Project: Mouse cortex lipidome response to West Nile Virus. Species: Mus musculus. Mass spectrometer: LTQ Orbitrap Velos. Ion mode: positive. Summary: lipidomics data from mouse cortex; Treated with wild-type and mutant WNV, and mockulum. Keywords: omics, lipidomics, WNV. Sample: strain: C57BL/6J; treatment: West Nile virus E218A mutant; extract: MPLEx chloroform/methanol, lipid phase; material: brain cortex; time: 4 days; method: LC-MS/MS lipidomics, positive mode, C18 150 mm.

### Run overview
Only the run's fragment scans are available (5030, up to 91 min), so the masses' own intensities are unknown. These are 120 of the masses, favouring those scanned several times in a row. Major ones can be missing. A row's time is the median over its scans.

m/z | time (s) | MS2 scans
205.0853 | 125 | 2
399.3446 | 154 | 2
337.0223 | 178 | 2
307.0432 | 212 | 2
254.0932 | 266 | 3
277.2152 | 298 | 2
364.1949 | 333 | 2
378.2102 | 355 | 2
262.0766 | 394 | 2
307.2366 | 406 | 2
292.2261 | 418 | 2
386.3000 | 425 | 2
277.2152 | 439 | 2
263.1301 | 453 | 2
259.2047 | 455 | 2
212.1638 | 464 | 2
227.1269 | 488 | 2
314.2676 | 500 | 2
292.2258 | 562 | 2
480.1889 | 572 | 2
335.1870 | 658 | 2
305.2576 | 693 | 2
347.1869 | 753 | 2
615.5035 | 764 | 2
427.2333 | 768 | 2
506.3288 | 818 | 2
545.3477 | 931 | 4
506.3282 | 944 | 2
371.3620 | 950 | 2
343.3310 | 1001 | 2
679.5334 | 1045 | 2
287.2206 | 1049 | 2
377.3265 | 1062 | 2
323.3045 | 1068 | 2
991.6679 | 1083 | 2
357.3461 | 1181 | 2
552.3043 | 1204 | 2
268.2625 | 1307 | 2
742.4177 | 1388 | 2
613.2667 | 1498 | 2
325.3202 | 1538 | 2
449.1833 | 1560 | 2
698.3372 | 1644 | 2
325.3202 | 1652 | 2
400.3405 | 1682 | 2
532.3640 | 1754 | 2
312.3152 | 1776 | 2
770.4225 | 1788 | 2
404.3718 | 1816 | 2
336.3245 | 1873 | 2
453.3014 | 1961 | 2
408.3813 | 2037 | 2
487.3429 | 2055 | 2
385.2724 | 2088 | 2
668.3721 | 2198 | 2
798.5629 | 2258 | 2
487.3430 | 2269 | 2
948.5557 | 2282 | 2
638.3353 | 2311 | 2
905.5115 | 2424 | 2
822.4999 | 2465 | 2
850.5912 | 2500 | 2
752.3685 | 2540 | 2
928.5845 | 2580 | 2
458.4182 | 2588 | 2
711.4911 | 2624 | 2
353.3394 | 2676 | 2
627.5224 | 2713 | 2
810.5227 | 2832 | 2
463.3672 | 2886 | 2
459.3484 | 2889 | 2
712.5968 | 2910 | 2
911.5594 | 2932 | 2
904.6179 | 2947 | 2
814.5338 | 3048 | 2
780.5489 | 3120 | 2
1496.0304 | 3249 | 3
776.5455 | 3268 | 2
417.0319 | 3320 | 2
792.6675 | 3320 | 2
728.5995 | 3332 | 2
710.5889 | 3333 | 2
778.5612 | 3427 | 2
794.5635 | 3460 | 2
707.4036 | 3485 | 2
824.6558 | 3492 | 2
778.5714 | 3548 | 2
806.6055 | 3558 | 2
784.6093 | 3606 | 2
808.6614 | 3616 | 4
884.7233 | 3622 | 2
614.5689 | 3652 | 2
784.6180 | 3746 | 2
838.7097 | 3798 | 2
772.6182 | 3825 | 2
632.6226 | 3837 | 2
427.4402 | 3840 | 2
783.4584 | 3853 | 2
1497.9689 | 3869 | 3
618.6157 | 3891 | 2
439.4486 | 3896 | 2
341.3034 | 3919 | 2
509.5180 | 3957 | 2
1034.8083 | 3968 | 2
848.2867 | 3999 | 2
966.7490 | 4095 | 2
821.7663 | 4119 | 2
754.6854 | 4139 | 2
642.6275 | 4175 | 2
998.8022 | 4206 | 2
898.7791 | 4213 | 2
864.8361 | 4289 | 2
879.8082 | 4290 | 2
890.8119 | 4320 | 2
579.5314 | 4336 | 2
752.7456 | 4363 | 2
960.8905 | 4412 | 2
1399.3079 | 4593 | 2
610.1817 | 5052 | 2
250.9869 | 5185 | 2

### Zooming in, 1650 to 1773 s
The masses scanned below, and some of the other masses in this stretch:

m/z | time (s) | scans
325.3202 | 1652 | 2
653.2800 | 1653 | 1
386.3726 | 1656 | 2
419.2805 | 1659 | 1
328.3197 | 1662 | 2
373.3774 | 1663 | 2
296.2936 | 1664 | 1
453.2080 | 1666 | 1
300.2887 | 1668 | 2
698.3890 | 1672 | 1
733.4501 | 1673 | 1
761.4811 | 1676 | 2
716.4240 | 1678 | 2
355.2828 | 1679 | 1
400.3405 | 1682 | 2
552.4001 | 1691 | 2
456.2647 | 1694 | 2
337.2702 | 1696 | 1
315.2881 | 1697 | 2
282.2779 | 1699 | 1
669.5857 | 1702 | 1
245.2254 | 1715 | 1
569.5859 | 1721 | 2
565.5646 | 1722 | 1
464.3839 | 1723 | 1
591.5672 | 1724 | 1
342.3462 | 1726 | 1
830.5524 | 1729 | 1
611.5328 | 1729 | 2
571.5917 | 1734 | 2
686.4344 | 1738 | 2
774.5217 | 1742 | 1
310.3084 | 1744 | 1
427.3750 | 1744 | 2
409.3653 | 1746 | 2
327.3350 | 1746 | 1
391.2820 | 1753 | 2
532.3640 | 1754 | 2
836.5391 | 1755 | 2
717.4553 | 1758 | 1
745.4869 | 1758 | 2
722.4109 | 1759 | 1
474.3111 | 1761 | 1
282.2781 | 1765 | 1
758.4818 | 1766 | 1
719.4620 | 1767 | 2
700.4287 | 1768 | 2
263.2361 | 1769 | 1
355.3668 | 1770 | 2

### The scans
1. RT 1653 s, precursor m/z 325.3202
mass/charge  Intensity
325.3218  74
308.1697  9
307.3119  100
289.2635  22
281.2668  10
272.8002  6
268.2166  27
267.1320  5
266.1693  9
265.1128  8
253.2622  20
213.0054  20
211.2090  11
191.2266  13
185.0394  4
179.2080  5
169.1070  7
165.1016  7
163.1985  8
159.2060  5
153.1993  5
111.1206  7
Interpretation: Ion formula probably C20H41N2O+.

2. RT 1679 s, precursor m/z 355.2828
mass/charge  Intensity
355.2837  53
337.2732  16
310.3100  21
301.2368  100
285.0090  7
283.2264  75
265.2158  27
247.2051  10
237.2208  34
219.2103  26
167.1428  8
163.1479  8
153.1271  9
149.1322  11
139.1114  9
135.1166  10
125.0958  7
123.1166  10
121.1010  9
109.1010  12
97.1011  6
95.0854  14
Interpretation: The ion is C21H39O4+.
Candidates for C21H38O4 [M+H]+, with the chance of each:
- 0.25 1,6-dioxacyclotricosane-7,23-dione, O=C1CCCCCCCCCCCCCCCC(=O)OCCCCO1
- 0.75 something else
Peak formulas, by exact mass:
- 95.0854 = C7H11+
- 97.1011 = C7H13+
- 109.1010 = C8H13+
- 121.1010 = C9H13+
- 123.1166 = C9H15+
- 125.0958 = C8H13O+
- 135.1166 = C10H15+
- 139.1114 = C9H15O+
- 149.1322 = C11H17+
- 153.1271 = C10H17O+
- 163.1479 = C12H19+ (loss of C9H20O4)
- 167.1428 = C11H19O+ (loss of C10H20O3)
- 219.2103 = C16H27+ (loss of C5H12O4)
- 237.2208 = C16H29O+ (loss of C5H10O3)
- 265.2158 = C17H29O2+ (loss of C4H10O2)
- 283.2264 = C17H31O3+ (loss of C4H8O)
- 301.2368 = C17H33O4+ (loss of C4H6)
- 337.2732 = C21H37O3+ (loss of H2O)
- 355.2837 = C21H39O4+ (precursor)

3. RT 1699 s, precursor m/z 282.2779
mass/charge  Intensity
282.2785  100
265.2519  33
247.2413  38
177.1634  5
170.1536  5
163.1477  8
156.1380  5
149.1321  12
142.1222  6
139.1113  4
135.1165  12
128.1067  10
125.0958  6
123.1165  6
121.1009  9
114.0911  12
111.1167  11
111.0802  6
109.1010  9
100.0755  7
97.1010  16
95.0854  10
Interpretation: Tentatively the lipid FA 18:1 amide (C18H35NO, [M+H]+).
Peak formulas, by exact mass:
- 95.0854 = C7H11+ (loss of C11H25NO)
- 97.1010 = C7H13+ (loss of C11H23NO)
- 100.0755 = C5H10NO+ (loss of C13H26)
- 109.1010 = C8H13+ (loss of C10H23NO)
- 111.0802 = C7H11O+ (loss of C11H25N)
- 111.1167 = C8H15+ (loss of C10H21NO)
- 114.0911 = C6H12NO+ (loss of C12H24)
- 121.1009 = C9H13+
- 123.1165 = C9H15+ (loss of C9H21NO)
- 125.0958 = C8H13O+ (loss of C10H23N)
- 128.1067 = C7H14NO+ (loss of C11H22)
- 135.1165 = C10H15+
- 139.1113 = C9H15O+ (loss of C9H21N)
- 142.1222 = C8H16NO+ (loss of C10H20)
- 149.1321 = C11H17+
- 156.1380 = C9H18NO+ (loss of C9H18)
- 170.1536 = C10H20NO+ (loss of C8H16)
- 247.2413 = C18H31+ (loss of H2O + NH3)
- 265.2519 = C18H33O+ (loss of NH3)
- 282.2785 = C18H36NO+ (precursor)

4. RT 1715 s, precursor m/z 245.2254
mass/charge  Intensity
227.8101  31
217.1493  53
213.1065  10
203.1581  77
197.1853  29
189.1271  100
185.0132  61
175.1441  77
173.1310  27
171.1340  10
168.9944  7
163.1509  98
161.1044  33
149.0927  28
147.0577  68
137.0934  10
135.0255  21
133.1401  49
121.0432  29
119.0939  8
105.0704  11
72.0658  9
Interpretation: Ion formula probably C18H29+. Another ion of the same compound would help confirm this. Much of the strong signal is not assigned to this ion.

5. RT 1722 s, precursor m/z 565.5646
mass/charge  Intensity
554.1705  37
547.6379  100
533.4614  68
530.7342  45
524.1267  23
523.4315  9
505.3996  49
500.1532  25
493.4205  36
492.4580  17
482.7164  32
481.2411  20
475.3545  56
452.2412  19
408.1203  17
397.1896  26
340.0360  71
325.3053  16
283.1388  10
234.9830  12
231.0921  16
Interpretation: The ion is C36H73N2O2+. A better scan would help confirm this. Much of the strong signal is not assigned to this ion.

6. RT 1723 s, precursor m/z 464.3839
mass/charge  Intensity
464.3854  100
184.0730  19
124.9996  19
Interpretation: The ion is C25H55NO4P+.
Peak formulas, by exact mass:
- 124.9996 = C2H6O4P+
- 184.0730 = C5H15NO4P+
- 464.3854 = C25H55NO4P+ (precursor)

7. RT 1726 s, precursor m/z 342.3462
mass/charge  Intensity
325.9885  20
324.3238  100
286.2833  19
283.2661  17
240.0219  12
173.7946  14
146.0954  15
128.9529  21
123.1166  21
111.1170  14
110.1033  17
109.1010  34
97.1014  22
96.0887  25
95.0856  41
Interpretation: Small ions: 123.1166 C9H15+, 111.1170 C8H15+, 109.1010 C8H13+, 97.1014 C7H13+, 95.0856 C7H11+.

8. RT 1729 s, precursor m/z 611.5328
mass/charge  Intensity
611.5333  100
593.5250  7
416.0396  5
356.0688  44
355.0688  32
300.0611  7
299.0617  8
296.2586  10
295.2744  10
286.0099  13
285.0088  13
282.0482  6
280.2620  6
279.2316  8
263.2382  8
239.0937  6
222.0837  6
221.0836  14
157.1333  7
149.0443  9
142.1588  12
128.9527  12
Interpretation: Neutral losses: H2O to 593.5250. Small ions: 157.1333 C8H17N2O+, 149.0443 C5H9O5+, 142.1588 C9H20N+.

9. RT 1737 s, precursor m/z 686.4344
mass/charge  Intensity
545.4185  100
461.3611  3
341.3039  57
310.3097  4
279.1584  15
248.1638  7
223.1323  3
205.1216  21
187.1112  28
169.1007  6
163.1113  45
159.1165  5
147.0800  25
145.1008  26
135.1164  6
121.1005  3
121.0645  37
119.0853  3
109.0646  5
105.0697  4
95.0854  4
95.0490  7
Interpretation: Neutral losses: C2H8NO4P to 545.4185. Small ions: 169.1007 C13H13+, 163.1113 C11H15O+, 159.1165 C12H15+, 145.1008 C11H13+, 135.1164 C10H15+, 121.0645 C8H9O+, 109.0646 C7H9O+, 95.0490 C6H7O+. Ranked ion formulas (unconfirmed): C36H65NO9P+, score 0.27.

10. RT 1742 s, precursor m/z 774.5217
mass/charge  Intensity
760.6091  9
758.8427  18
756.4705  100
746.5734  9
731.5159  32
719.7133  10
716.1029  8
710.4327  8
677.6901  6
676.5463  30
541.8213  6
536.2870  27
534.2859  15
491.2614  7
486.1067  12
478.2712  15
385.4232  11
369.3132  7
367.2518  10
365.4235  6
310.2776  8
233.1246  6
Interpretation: Neutral losses: HNCO to 731.5159, H3PO4 to 676.5463.

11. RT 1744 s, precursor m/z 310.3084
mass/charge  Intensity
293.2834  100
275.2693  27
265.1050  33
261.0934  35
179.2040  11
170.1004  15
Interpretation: Ion formula probably C20H40NO+.

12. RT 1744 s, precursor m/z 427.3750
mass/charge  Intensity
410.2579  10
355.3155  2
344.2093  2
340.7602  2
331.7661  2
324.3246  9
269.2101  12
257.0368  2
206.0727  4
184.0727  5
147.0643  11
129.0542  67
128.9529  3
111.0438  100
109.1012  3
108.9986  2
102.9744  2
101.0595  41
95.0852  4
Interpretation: C26H51O4+; most likely C26H50O4 as [M+H]+. No structure assigned.
Candidates for C26H50O4 [M+H]+, with the chance of each:
- 0.21 bis(8-methylnonyl) hexanedioate, CC(C)CCCCCCCOC(=O)CCCCC(=O)OCCCCCCCC(C)C
- 0.08 didecyl hexanedioate, CCCCCCCCCCOC(=O)CCCCC(=O)OCCCCCCCCCC
- 0.03 bis(5-methyl-2-propan-2-ylhexyl) hexanedioate, CC(C)CCC(COC(=O)CCCCC(=O)OCC(CCC(C)C)C(C)C)C(C)C
- 0.68 something else
Peak formulas, by exact mass:
- 95.0852 = C7H11+
- 101.0595 = C5H9O2+
- 111.0438 = C6H7O2+
- 129.0542 = C6H9O3+
- 147.0643 = C6H11O4+
- 269.2101 = C16H29O3+ (loss of C10H22O)

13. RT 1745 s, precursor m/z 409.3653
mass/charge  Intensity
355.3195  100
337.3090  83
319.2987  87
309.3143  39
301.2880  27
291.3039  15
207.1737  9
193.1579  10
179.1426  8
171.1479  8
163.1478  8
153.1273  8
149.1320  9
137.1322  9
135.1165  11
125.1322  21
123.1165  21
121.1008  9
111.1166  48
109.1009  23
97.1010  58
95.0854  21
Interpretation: The ion is C26H49O3+.
Peak formulas, by exact mass:
- 95.0854 = C7H11+
- 97.1010 = C7H13+
- 109.1009 = C8H13+
- 111.1166 = C8H15+
- 121.1008 = C9H13+
- 123.1165 = C9H15+
- 125.1322 = C9H17+
- 135.1165 = C10H15+
- 137.1322 = C10H17+
- 149.1320 = C11H17+
- 153.1273 = C10H17O+
- 163.1478 = C12H19+
- 179.1426 = C12H19O+
- 193.1579 = C13H21O+
- 207.1737 = C14H23O+
- 291.3039 = C21H39+ (loss of C5H10O3)
- 309.3143 = C21H41O+ (loss of C5H8O2)
- 319.2987 = C22H39O+ (loss of C4H10O2)
- 337.3090 = C22H41O2+ (loss of C4H8O)
- 355.3195 = C22H43O3+ (loss of C4H6)

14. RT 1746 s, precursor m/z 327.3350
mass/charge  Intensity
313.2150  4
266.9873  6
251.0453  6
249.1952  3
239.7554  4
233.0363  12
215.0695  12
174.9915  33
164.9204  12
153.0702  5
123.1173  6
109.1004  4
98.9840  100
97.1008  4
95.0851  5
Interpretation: Ion formula probably C20H43N2O+. Another ion of the same compound would help confirm this.

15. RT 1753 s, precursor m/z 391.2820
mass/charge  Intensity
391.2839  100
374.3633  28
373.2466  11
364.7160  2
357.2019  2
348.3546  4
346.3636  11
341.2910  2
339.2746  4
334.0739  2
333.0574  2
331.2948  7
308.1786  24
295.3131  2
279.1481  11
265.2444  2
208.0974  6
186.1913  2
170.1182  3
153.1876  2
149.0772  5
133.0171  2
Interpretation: Ion formula probably C24H39O4+. A better scan would help confirm this.

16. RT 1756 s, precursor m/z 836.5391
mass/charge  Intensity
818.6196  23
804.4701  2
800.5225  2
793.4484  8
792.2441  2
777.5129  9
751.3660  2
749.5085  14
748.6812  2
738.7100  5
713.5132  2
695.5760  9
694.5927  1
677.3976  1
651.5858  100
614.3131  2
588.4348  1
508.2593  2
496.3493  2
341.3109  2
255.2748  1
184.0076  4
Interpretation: Probably PS 40:6, C46H78NO10P, as [M+H]+. A better scan would help confirm this.
Peak formulas, by exact mass:
- 749.5085 = C43H74O8P+ (loss of C3H5NO2)

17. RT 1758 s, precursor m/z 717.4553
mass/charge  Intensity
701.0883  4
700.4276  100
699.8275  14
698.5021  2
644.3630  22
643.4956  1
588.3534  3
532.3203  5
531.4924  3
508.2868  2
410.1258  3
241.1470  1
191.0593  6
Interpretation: [M+NH4]+ of C42H57N3O6, probably Antioxidant TH-1790, Cc1cc(C(C)(C)C)c(O)c(C)c1Cn1c(=O)n(Cc2c(C)cc(C(C)(C)C)c(O)c2C)c(=O)n(Cc2c(C)cc(C(C)(C)C)c(O)c2C)c1=O. A better scan would help confirm this.
Candidates for C42H57N3O6 [M+NH4]+, with the chance of each:
- 0.76 Antioxidant TH-1790, Cc1cc(C(C)(C)C)c(O)c(C)c1Cn1c(=O)n(Cc2c(C)cc(C(C)(C)C)c(O)c2C)c(=O)n(Cc2c(C)cc(C(C)(C)C)c(O)c2C)c1=O
- 0.24 something else
Peak formulas, by exact mass:
- 191.0593 = C13H7N2+
- 700.4276 = C42H58N3O6+ (loss of NH3)

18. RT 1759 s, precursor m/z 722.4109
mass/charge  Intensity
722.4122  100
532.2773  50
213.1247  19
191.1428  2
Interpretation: Elutes with scan 17, and together they fit one molecule, C42H57N3O6, as [M+NH4]+ there and [M+Na]+ here. Tentatively Antioxidant TH-1790, Cc1cc(C(C)(C)C)c(O)c(C)c1Cn1c(=O)n(Cc2c(C)cc(C(C)(C)C)c(O)c2C)c(=O)n(Cc2c(C)cc(C(C)(C)C)c(O)c2C)c1=O (C42H57N3O6, [M+Na]+).
Candidates for C42H57N3O6 [M+Na]+, with the chance of each:
- 0.57 Antioxidant TH-1790, Cc1cc(C(C)(C)C)c(O)c(C)c1Cn1c(=O)n(Cc2c(C)cc(C(C)(C)C)c(O)c2C)c(=O)n(Cc2c(C)cc(C(C)(C)C)c(O)c2C)c1=O
- 0.04 CCc1cc(Cn2c(=O)n(Cc3cc(CC)c(O)c(C(C)(C)C)c3)c(=O)n(Cc3cc(CC)c(O)c(C(C)(C)C)c3)c2=O)cc(C(C)(C)C)c1O
- 0.04 CC(C)c1cc(Cn2c(=O)n(Cc3cc(C(C)C)c(O)c(C(C)C)c3)c(=O)n(Cc3cc(C(C)C)c(O)c(C(C)C)c3)c2=O)cc(C(C)C)c1O
- 0.35 something else
Peak formulas, by exact mass:
- 191.1428 = C13H19O+
- 213.1247 = C13H18NaO+
- 722.4122 = C42H57N3NaO6+ (precursor)

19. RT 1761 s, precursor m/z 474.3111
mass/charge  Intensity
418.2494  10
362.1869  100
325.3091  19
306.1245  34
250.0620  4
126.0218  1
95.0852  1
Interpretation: Ion formula probably C28H45NO3P+. Likely class: Benzene and substituted derivatives. A better scan would help confirm this.
Candidates for C28H44NO3P [M+H]+, with the chance of each:
- 0.11 CC(C)(C)c1ccc(OP(N)(=O)Oc2ccc(C(C)(C)C)cc2C(C)(C)C)c(C(C)(C)C)c1 (in silico)
- 0.89 something else
Peak formulas, by exact mass:
- 250.0620 = C12H13NO3P+
- 306.1245 = C16H21NO3P+ (loss of C12H24)
- 362.1869 = C20H29NO3P+ (loss of C8H16)
- 418.2494 = C24H37NO3P+ (loss of C4H8)

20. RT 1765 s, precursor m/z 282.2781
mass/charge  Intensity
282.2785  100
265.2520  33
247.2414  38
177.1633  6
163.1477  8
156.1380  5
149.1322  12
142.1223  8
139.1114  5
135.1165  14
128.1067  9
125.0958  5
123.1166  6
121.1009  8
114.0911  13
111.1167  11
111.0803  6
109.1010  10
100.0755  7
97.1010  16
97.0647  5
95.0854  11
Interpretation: Tentatively the lipid FA 18:1 amide (C18H35NO, [M+H]+).
Peak formulas, by exact mass:
- 95.0854 = C7H11+ (loss of C11H25NO)
- 97.0647 = C6H9O+ (loss of C12H27N)
- 97.1010 = C7H13+ (loss of C11H23NO)
- 100.0755 = C5H10NO+ (loss of C13H26)
- 109.1010 = C8H13+ (loss of C10H23NO)
- 111.0803 = C7H11O+ (loss of C11H25N)
- 111.1167 = C8H15+ (loss of C10H21NO)
- 114.0911 = C6H12NO+ (loss of C12H24)
- 121.1009 = C9H13+
- 123.1166 = C9H15+ (loss of C9H21NO)
- 125.0958 = C8H13O+ (loss of C10H23N)
- 128.1067 = C7H14NO+ (loss of C11H22)
- 135.1165 = C10H15+
- 139.1114 = C9H15O+ (loss of C9H21N)
- 142.1223 = C8H16NO+ (loss of C10H20)
- 149.1322 = C11H17+
- 156.1380 = C9H18NO+ (loss of C9H18)
- 247.2414 = C18H31+ (loss of H2O + NH3)
- 265.2520 = C18H33O+ (loss of NH3)
- 282.2785 = C18H36NO+ (precursor)

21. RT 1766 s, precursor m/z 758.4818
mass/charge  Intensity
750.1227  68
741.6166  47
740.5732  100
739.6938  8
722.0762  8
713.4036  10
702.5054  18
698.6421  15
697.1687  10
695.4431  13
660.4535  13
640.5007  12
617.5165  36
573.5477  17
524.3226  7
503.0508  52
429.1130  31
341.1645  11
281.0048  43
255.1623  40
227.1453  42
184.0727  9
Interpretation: Ion formula probably C44H64N5O6+. Another ion of the same compound would help confirm this. Much of the strong signal is not assigned to this ion.

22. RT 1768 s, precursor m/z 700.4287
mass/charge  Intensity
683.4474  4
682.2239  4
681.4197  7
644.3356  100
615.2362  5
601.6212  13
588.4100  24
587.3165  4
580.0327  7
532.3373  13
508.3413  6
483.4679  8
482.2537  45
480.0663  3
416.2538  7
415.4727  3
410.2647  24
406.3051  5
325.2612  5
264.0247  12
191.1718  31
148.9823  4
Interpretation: Ion formula probably C42H58N3O6+. Another ion of the same compound would help confirm this.

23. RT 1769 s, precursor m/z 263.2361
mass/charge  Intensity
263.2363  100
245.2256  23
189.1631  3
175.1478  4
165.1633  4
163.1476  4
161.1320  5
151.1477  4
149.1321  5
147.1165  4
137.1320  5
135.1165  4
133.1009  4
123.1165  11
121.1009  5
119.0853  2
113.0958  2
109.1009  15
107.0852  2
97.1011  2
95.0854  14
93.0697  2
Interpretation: The ion is C18H31O+.
Peak formulas, by exact mass:
- 93.0697 = C7H9+ (loss of C11H22O)
- 95.0854 = C7H11+ (loss of C11H20O)
- 97.1011 = C7H13+ (loss of C11H18O)
- 107.0852 = C8H11+ (loss of C10H20O)
- 109.1009 = C8H13+ (loss of C10H18O)
- 113.0958 = C7H13O+ (loss of C11H18)
- 119.0853 = C9H11+ (loss of C9H20O)
- 121.1009 = C9H13+ (loss of C9H18O)
- 123.1165 = C9H15+ (loss of C9H16O)
- 133.1009 = C10H13+ (loss of C8H18O)
- 135.1165 = C10H15+ (loss of C8H16O)
- 137.1320 = C10H17+ (loss of C8H14O)
- 147.1165 = C11H15+ (loss of C7H16O)
- 149.1321 = C11H17+ (loss of C7H14O)
- 151.1477 = C11H19+ (loss of C7H12O)
- 161.1320 = C12H17+ (loss of C6H14O)
- 163.1476 = C12H19+ (loss of C6H12O)
- 165.1633 = C12H21+ (loss of C6H10O)
- 175.1478 = C13H19+ (loss of C5H12O)
- 189.1631 = C14H21+ (loss of C4H10O)
- 245.2256 = C18H29+ (loss of H2O)
- 263.2363 = C18H31O+ (precursor)

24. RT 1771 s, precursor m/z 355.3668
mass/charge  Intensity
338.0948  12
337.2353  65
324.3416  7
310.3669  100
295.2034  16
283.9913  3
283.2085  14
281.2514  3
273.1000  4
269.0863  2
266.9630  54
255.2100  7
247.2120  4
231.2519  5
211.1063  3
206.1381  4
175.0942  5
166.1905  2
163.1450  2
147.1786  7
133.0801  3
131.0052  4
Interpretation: Reads as siloxane background ion. A better scan would help confirm this.

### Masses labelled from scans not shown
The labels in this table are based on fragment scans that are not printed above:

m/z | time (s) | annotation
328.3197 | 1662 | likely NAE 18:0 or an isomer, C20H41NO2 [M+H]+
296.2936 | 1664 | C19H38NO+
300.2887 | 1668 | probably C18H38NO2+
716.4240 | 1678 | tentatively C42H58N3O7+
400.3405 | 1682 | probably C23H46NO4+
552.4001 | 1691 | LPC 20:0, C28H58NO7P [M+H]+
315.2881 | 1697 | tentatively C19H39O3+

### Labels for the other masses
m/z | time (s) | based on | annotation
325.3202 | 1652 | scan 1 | tentatively C20H41N2O+
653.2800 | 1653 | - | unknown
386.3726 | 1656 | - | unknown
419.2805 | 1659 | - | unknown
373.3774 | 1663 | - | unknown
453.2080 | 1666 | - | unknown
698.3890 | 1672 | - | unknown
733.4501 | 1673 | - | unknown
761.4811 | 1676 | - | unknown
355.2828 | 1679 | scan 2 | C21H39O4+
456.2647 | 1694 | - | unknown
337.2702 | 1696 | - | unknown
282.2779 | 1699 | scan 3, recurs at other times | tentatively FA 18:1 amide, C18H35NO [M+H]+, usually a lab contaminant (perhaps background, or a peak's tail)
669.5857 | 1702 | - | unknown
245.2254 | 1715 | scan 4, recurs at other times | tentatively C18H29+ (the spectrum may be mixed) (perhaps background, or a peak's tail)
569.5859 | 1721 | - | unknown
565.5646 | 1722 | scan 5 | probably C36H73N2O2+ (the spectrum may be mixed)
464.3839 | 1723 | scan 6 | C25H55NO4P+
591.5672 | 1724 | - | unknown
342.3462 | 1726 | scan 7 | unknown
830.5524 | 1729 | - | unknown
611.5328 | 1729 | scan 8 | unknown
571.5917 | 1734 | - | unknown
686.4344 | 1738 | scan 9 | unknown
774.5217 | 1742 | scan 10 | unknown
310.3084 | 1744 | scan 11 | tentatively C20H40NO+
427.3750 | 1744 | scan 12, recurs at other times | probably C26H50O4 [M+H]+ (perhaps background, or a peak's tail)
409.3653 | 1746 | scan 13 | C26H49O3+
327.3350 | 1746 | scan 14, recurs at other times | tentatively C20H43N2O+ (perhaps background, or a peak's tail)
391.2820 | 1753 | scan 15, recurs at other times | tentatively C24H39O4+ (perhaps background, or a peak's tail)
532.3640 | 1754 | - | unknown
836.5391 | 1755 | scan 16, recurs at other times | likely PS 40:6, C46H78NO10P [M+H]+ (perhaps background, or a peak's tail)
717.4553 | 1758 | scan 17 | likely Antioxidant TH-1790, C42H57N3O6 [M+NH4]+, usually a lab contaminant
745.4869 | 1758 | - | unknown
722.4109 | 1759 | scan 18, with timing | probably [M+Na]+ of the molecule that gives 717.4553 (likely Antioxidant TH-1790), usually a lab contaminant
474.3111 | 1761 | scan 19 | tentatively C28H45NO3P+
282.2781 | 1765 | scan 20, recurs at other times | tentatively FA 18:1 amide, C18H35NO [M+H]+, usually a lab contaminant (perhaps background, or a peak's tail)
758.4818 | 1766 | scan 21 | tentatively C44H64N5O6+ (the spectrum may be mixed)
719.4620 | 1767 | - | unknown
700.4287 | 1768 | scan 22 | tentatively C42H58N3O6+
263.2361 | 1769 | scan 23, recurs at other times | C18H31O+ (perhaps background, or a peak's tail)
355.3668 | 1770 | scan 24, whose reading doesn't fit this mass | unknown

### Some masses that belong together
- At 1758 s, 2 masses probably come from one molecule, likely Antioxidant TH-1790 (C42H57N3O6), usually a lab contaminant: 717.4553 [M+NH4]+ and 722.4109 [M+Na]+.